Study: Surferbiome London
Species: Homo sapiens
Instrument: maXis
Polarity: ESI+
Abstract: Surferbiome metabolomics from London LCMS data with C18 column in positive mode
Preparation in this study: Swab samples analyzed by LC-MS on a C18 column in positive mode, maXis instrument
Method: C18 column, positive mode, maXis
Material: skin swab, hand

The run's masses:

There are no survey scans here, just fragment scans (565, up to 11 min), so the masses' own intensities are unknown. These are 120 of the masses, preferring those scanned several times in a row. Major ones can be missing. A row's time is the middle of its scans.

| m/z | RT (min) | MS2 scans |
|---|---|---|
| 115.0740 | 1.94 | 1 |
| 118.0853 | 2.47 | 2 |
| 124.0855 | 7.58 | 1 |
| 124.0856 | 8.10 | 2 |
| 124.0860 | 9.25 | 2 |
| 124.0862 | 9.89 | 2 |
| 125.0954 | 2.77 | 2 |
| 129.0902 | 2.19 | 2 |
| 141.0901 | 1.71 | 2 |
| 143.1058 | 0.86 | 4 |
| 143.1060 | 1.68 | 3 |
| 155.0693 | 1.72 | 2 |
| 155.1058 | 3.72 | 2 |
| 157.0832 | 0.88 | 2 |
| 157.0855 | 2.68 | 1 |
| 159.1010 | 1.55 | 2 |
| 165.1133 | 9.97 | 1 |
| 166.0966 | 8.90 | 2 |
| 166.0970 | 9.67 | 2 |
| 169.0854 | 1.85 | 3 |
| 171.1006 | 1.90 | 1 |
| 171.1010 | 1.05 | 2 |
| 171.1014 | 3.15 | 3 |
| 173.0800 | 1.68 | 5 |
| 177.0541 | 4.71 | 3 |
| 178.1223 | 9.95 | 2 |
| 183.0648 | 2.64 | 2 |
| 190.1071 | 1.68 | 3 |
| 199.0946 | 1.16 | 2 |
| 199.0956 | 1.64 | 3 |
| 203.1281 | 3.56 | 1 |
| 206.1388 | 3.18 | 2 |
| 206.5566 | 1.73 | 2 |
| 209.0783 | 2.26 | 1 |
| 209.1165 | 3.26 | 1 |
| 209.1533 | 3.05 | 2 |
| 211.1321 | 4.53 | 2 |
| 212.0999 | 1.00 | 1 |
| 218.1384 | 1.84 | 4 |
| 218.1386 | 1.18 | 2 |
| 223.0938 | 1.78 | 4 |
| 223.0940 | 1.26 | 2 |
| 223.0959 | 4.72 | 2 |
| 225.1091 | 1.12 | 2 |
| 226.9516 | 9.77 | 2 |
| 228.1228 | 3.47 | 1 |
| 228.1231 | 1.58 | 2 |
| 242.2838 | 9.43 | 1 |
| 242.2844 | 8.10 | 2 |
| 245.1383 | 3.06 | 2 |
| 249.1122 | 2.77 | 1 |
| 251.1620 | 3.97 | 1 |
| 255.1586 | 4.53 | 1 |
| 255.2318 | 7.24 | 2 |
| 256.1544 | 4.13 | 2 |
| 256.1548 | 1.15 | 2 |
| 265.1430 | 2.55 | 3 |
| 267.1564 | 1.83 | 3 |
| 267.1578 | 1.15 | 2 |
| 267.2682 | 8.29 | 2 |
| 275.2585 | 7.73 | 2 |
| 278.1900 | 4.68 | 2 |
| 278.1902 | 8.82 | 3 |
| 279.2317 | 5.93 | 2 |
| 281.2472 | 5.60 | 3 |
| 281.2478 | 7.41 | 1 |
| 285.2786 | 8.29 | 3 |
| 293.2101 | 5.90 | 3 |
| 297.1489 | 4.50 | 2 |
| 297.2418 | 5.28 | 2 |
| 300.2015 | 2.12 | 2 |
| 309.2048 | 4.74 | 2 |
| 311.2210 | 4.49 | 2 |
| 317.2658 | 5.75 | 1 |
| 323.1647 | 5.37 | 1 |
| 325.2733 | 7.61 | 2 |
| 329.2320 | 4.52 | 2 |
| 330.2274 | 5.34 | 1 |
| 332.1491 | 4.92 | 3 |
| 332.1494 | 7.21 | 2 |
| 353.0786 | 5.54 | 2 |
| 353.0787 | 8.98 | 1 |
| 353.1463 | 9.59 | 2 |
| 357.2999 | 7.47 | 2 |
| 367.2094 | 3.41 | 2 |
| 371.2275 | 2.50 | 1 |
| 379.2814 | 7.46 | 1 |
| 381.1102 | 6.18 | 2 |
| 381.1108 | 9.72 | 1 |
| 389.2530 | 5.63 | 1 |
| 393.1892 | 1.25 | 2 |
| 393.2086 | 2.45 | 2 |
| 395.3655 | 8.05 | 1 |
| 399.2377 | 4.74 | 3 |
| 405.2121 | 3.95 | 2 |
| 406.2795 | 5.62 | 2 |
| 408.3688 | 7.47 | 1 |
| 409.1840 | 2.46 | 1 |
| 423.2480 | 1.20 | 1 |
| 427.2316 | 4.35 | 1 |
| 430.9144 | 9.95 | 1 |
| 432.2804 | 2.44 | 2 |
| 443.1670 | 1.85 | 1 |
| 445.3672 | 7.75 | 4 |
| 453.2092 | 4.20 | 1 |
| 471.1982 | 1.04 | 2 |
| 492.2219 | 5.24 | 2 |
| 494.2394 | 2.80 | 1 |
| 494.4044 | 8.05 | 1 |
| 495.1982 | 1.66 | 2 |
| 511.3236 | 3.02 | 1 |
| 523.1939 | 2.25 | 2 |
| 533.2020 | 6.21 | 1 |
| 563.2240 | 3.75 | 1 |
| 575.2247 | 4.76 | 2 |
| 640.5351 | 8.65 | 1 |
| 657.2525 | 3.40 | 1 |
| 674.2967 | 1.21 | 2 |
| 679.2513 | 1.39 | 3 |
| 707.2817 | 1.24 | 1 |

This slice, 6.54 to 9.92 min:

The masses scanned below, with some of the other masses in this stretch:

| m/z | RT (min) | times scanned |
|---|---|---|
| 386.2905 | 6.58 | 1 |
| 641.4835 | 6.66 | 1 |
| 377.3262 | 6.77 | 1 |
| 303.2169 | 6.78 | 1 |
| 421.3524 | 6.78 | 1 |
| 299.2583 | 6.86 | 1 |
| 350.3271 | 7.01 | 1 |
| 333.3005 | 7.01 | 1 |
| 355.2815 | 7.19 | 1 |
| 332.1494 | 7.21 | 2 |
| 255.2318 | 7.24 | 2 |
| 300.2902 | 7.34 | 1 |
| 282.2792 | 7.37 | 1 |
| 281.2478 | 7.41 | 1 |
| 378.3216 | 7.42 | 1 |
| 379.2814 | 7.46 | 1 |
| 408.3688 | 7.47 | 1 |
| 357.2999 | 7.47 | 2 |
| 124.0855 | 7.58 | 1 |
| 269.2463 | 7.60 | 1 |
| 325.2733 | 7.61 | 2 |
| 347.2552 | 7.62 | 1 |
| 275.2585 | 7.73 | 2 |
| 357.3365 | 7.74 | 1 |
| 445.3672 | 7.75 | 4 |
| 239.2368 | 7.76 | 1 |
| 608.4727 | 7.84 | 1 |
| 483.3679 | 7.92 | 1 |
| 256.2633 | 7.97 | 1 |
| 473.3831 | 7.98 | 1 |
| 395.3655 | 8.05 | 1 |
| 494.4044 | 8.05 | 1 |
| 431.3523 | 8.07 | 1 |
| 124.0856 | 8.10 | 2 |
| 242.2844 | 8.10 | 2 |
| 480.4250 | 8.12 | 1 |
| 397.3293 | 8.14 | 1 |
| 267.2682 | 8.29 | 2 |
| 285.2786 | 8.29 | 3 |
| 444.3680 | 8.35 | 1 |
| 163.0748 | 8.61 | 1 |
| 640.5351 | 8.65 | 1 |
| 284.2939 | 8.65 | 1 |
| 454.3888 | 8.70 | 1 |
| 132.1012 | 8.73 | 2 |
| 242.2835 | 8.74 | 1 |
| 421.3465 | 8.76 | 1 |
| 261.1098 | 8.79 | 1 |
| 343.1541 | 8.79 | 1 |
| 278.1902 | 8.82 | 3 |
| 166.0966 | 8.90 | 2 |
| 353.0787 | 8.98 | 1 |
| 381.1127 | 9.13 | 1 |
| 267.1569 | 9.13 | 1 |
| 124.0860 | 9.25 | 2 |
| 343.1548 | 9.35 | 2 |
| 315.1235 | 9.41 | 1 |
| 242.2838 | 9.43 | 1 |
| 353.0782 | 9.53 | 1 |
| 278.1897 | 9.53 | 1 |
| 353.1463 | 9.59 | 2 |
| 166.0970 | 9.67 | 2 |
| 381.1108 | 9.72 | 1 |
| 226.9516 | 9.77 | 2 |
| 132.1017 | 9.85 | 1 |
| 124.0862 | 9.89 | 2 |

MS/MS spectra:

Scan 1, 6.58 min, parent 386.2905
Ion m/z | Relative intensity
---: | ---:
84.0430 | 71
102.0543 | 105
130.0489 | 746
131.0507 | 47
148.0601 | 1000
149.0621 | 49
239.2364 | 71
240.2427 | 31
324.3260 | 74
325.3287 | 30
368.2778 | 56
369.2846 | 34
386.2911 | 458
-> [M+H]+ of C21H39NO5; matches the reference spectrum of CCCCCCCCCCCCCCCC(=O)NC(CCC(=O)O)C(=O)O. Chain isomers are possible.
Assigned peaks:
- 386.2911 = C21H40NO5+ precursor
- 239.2364 = C16H31O+
- 148.0601 = C5H10NO4+
- 130.0489 = C5H8NO3+
- 102.0543 = C4H8NO2+

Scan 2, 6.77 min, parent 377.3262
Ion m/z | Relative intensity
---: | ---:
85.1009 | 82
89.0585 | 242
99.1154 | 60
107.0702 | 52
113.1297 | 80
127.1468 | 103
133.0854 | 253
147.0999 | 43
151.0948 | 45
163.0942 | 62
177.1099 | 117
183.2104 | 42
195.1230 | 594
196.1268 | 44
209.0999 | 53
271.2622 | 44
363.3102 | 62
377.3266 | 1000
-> C21H45O5+; most likely C21H44O5 as [M+H]+. No structure assigned. Estimated probability 0.95. Class: Organooxygen compounds.
Assigned peaks:
- 377.3266 = C21H45O5+ precursor
- 363.3102 = C20H43O5+ (CH2 lost)
- 271.2622 = C17H35O2+
- 195.1230 = C8H19O5+
- 183.2104 = C13H27+
- 127.1468 = C9H19+
- 107.0702 = C4H11O3+
- 99.1154 = C7H15+
- 85.1009 = C6H13+
Candidates for C21H44O5 [M+H]+, with the chance of each:
- 2-[2-[2-(2-tridecoxyethoxy)ethoxy]ethoxy]ethanol, CCCCCCCCCCCCCOCCOCCOCCOCCO: 43%
- 2-[2-[2-[2-(11-methyldodecoxy)ethoxy]ethoxy]ethoxy]ethanol, CC(C)CCCCCCCCCCOCCOCCOCCOCCO: 5%
- other: 52%

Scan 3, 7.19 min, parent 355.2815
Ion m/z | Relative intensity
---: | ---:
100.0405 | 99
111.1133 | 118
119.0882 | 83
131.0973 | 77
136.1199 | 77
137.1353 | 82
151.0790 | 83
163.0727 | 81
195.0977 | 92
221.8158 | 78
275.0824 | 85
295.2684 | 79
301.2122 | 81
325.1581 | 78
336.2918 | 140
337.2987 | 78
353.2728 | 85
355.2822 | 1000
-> Ion formula probably C19H40NaO4+. Another ion of the same compound would help confirm this.

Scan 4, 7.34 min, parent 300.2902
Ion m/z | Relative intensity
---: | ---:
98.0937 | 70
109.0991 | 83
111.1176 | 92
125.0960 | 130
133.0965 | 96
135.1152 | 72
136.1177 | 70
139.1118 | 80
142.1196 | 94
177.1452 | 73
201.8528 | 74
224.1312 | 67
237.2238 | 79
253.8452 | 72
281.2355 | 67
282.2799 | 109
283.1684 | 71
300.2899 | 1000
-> Ion formula C18H38NO2+; adduct and structure open.

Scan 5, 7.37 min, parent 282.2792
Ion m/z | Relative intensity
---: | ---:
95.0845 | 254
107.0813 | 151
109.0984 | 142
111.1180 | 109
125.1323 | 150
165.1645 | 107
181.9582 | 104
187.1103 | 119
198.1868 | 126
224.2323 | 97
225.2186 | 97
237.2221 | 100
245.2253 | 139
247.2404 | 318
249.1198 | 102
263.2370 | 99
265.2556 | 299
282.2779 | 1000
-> Ion formula C18H36NO+; adduct and structure open.

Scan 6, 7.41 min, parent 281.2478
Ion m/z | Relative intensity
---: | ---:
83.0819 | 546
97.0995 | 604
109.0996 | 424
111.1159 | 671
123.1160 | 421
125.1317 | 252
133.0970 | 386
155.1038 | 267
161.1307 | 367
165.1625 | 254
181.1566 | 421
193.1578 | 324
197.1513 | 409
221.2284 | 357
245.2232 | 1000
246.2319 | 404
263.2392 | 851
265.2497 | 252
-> Ion formula C18H33O2+; adduct and structure open.

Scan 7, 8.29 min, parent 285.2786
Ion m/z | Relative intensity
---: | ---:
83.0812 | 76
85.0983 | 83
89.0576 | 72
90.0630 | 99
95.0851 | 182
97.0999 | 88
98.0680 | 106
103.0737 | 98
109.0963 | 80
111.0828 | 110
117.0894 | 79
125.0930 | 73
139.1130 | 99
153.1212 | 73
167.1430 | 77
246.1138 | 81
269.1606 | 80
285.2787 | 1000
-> Ion formula C18H37O2+; adduct and structure open.

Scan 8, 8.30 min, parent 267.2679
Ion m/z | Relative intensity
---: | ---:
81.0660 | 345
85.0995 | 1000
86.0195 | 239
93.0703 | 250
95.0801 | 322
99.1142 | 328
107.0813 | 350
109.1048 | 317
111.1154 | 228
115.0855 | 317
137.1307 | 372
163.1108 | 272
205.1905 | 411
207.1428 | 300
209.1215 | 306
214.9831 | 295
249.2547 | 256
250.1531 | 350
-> Ion formula probably C18H35O+. Much of the strong signal is not assigned to this ion.

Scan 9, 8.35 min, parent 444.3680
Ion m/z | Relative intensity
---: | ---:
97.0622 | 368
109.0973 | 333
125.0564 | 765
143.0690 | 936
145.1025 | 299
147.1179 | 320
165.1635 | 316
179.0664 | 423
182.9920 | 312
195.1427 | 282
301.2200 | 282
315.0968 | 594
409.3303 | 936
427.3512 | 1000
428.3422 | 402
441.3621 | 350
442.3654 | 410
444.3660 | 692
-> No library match. No formula scored well. Losses from the precursor: H2O + NH3 to 409.3303. By mass alone: 165.1635 C12H21+.

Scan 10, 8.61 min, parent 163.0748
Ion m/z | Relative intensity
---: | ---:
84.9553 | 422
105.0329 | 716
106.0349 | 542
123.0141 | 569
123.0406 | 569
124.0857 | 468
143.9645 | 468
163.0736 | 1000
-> Ion formula C10H11O2+; adduct and structure open. A better scan would help confirm this.

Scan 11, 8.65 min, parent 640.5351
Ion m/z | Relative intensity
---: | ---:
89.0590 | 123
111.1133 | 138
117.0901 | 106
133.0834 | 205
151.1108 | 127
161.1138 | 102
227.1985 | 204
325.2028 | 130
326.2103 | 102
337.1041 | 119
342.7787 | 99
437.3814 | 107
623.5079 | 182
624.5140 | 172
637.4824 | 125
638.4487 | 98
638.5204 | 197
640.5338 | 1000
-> Ion formula probably C34H74NO9+.

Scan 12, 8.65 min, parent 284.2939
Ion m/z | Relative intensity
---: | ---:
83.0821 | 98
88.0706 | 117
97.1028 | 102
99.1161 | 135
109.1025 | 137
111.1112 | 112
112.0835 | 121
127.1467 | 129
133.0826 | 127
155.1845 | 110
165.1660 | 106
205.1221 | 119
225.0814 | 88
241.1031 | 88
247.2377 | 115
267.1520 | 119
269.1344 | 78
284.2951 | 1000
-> Ion formula probably C18H38NO+. A better scan would help confirm this.

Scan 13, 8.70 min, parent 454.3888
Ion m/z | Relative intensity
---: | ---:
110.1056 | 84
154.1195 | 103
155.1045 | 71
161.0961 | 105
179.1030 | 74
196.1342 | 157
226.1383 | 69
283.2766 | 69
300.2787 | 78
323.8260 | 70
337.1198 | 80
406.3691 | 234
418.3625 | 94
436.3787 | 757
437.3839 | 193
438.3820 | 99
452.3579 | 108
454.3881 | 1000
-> Ion formula probably C27H52NO4+.

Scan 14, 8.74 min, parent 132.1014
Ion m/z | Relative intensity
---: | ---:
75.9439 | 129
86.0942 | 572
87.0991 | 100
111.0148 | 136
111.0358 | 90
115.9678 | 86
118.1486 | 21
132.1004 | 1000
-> Ion formula probably C6H14NO2+.

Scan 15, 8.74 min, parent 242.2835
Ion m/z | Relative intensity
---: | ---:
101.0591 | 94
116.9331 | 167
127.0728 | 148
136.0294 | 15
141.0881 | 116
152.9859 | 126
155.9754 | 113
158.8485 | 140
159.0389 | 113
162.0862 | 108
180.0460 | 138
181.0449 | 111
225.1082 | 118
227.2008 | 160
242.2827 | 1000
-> Ion formula probably C16H36N+. A better scan would help confirm this. Much of the strong signal is not assigned to this ion.

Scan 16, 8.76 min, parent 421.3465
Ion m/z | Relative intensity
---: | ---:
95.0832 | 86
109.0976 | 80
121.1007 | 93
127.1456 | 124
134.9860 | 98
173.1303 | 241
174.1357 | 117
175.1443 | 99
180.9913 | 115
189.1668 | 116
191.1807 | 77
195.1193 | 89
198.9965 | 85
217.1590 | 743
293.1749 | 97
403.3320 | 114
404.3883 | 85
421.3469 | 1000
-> Ion formula probably C30H45O+.

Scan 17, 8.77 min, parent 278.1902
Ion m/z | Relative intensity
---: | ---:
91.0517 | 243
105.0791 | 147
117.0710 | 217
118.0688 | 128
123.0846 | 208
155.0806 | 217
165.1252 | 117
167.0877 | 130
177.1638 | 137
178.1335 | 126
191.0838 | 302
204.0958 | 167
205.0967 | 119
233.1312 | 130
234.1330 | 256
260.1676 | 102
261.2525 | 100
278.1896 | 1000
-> Ion formula C20H24N+; adduct and structure open.

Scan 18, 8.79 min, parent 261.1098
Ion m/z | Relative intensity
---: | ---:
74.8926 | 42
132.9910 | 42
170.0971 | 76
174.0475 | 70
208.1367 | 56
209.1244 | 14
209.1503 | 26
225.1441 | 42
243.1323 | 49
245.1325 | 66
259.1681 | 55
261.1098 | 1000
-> Ion formula C13H18NaO4+; adduct and structure open. Another ion of the same compound would help confirm this.

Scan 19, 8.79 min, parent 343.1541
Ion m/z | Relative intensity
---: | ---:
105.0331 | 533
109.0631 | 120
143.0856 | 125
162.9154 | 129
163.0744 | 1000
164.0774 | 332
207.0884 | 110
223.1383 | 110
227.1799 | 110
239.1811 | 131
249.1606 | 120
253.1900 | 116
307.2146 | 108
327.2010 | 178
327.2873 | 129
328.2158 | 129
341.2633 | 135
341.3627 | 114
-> [M+H]+ of C20H22O5; probably Di(propylene glycol) dibenzoate, CC(COCC(C)OC(=O)c1ccccc1)OC(=O)c1ccccc1 or a near isomer.

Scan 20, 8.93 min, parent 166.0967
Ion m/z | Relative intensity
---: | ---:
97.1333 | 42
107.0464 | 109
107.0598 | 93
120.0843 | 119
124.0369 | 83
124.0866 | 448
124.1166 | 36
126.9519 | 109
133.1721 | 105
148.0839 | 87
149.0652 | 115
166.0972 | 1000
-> Ion formula probably C8H12N3O+. A better scan would help confirm this. Estimated probability 0.75.
Assigned peaks:
- 166.0972 = C8H12N3O+ precursor
- 124.0866 = C6H10N3+ (C2H2O lost)
- 107.0598 = C6H7N2+ (C2H5NO lost)
- 107.0464 = C5H5N3+•

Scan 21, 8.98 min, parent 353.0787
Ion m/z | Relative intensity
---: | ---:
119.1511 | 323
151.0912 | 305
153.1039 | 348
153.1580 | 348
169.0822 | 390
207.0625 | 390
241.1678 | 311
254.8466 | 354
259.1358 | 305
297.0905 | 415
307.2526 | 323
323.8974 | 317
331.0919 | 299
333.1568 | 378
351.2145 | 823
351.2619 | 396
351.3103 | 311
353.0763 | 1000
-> Ion formula probably C18H18KO5+. Another ion of the same compound would help confirm this. Much of the strong signal is not assigned to this ion.

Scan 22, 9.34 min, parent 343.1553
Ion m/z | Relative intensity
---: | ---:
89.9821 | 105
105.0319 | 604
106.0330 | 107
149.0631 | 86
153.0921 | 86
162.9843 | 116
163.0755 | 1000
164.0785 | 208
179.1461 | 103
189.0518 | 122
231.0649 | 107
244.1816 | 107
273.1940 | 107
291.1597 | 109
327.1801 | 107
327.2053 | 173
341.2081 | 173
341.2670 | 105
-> [M+H]+ of C20H22O5; probably Di(propylene glycol) dibenzoate, CC(COCC(C)OC(=O)c1ccccc1)OC(=O)c1ccccc1 or a near isomer. Much of the strong signal is not assigned to this ion.

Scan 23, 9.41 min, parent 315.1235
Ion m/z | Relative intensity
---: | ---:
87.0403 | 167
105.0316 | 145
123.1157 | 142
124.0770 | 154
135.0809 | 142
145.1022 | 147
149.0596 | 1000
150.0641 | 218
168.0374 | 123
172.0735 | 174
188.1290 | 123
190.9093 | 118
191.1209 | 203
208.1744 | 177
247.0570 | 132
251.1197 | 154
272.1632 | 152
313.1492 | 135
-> Ion formula probably C18H19O5+. Much of the strong signal is not assigned to this ion.

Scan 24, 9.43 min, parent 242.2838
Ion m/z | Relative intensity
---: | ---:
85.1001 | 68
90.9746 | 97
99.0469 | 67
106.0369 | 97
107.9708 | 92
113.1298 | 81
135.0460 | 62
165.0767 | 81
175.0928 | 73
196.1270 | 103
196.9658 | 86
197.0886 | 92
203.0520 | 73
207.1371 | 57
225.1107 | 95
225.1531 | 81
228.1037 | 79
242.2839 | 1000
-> Ion formula probably C16H36N+. A better scan would help confirm this.

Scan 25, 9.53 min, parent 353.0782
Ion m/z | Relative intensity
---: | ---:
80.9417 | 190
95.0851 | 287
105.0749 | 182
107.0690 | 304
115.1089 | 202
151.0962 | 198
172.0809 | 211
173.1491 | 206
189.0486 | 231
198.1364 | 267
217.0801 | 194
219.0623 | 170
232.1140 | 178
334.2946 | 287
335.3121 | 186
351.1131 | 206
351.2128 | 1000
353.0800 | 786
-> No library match. No formula scored well. By mass alone: 107.0690 C4H11O3+, 95.0851 C7H11+.

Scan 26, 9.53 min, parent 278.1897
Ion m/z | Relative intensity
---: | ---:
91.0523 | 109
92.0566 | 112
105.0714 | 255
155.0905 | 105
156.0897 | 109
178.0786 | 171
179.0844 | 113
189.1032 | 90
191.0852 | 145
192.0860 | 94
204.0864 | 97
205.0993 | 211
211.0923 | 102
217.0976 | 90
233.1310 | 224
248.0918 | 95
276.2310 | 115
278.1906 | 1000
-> Ion formula C20H24N+; adduct and structure open.

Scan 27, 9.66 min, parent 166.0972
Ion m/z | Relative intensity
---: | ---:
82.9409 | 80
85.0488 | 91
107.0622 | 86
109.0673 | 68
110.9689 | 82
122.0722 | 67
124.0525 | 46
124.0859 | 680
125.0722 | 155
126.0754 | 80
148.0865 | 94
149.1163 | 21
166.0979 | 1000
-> C8H12N3O+; most likely C8H11N3O as [M+H]+. No structure assigned. A better scan would help confirm this. Estimated probability 0.81.
Assigned peaks:
- 166.0979 = C8H12N3O+ precursor
- 148.0865 = C8H10N3+ (H2O lost)
- 124.0859 = C6H10N3+ (C2H2O lost)
Candidates for C8H11N3O [M+H]+, with the chance of each:
- N-(2,5-dimethylpyrimidin-4-yl)acetamide, CC(=O)Nc1nc(C)ncc1C (in silico): 7%
- CC(=O)Nc1cnc(C)nc1C (in silico): 3%
- CC(=O)Nc1nc(C)cnc1C (in silico): 3%
- other: 87%

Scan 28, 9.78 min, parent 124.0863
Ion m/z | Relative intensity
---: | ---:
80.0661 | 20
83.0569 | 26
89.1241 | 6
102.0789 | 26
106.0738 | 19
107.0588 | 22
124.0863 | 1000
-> Ion formula probably C6H10N3+. The call may need more than this one scan.

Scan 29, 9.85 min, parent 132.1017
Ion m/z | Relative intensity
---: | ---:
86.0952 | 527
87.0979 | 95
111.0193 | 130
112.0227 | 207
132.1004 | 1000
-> [M+H]+ of C6H13NO2; a weak lead is Leucine, CC(C)CC(N)C(=O)O or something close to it. Estimated probability 0.50. Class: Carboxylic acids and derivatives.
Assigned peaks:
- 132.1004 = C6H14NO2+ precursor
- 86.0952 = C5H12N+ (CH2O2 lost)

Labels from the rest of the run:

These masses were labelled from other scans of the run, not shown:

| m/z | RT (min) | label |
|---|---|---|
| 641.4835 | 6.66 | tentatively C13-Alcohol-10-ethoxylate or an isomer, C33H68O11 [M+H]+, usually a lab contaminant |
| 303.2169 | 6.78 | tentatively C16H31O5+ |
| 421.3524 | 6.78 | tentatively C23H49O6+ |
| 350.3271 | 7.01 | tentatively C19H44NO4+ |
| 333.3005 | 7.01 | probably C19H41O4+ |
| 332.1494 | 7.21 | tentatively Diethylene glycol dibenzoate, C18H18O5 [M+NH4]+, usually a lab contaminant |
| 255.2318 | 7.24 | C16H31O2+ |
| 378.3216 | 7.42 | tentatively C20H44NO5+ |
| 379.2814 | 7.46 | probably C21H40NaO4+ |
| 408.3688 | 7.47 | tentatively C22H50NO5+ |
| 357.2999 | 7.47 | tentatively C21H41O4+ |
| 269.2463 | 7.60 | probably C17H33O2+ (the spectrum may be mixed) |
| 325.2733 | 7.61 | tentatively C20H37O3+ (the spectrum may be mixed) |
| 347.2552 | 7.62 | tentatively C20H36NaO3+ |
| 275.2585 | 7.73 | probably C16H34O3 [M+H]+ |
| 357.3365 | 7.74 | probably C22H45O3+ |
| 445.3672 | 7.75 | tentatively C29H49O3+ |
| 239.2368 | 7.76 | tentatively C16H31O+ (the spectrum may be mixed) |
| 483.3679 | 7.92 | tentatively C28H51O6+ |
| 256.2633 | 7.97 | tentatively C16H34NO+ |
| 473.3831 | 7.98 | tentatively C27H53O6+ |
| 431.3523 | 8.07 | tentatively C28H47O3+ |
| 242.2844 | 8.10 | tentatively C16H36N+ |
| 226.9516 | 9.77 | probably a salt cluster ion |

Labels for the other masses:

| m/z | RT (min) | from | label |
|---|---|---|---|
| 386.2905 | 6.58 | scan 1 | putatively CCCCCCCCCCCCCCCC(=O)NC(CCC(=O)O)C(=O)O or an isomer, C21H39NO5 [M+H]+ |
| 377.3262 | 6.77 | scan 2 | probably C21H44O5 [M+H]+ |
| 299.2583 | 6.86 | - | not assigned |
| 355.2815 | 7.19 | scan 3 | tentatively C19H40NaO4+ |
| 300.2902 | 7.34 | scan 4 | probably C18H38NO2+ |
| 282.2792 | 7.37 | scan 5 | probably C18H36NO+ |
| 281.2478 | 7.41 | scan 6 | probably C18H33O2+ |
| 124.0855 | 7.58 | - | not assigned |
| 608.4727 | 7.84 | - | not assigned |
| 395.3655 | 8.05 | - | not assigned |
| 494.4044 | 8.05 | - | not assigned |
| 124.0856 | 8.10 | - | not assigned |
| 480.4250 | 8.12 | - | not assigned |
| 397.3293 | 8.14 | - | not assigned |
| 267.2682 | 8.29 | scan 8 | tentatively C18H35O+ (the spectrum may be mixed) |
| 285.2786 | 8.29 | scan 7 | probably C18H37O2+ |
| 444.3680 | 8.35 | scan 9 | not assigned |
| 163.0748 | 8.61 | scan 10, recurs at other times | probably C10H11O2+ (perhaps background, or a peak's tail) |
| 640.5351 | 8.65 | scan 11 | tentatively C34H74NO9+ |
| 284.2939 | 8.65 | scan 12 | tentatively C18H38NO+ |
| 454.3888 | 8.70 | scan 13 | tentatively C27H52NO4+ |
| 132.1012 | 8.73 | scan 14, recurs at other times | tentatively C6H14NO2+ (perhaps background, or a peak's tail) |
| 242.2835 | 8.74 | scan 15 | tentatively C16H36N+ (the spectrum may be mixed) |
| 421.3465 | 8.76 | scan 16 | tentatively C30H45O+ |
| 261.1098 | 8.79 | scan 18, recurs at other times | probably C13H18NaO4+ (perhaps background, or a peak's tail) |
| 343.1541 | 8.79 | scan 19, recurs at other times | likely Di(propylene glycol) dibenzoate or an isomer, C20H22O5 [M+H]+, usually a lab contaminant (perhaps background, or a peak's tail) |
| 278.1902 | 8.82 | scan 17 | probably C20H24N+ |
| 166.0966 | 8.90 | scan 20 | tentatively C8H12N3O+ |
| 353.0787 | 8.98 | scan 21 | tentatively C18H18KO5+ (the spectrum may be mixed) |
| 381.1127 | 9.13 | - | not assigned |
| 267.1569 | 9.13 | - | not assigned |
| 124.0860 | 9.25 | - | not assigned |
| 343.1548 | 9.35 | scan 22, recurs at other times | likely Di(propylene glycol) dibenzoate or an isomer, C20H22O5 [M+H]+ (the spectrum may be mixed), usually a lab contaminant (perhaps background, or a peak's tail) |
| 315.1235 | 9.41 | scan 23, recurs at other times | tentatively C18H19O5+ (the spectrum may be mixed) (perhaps background, or a peak's tail) |
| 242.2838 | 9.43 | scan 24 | tentatively C16H36N+ |
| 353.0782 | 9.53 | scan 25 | not assigned |
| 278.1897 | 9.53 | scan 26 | probably C20H24N+ |
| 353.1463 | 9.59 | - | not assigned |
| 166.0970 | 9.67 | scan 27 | probably C8H11N3O [M+H]+ |
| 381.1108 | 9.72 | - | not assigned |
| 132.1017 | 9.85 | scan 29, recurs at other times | tentatively Leucine or an isomer, C6H13NO2 [M+H]+ (perhaps background, or a peak's tail) |
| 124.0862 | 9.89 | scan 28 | tentatively C6H10N3+ |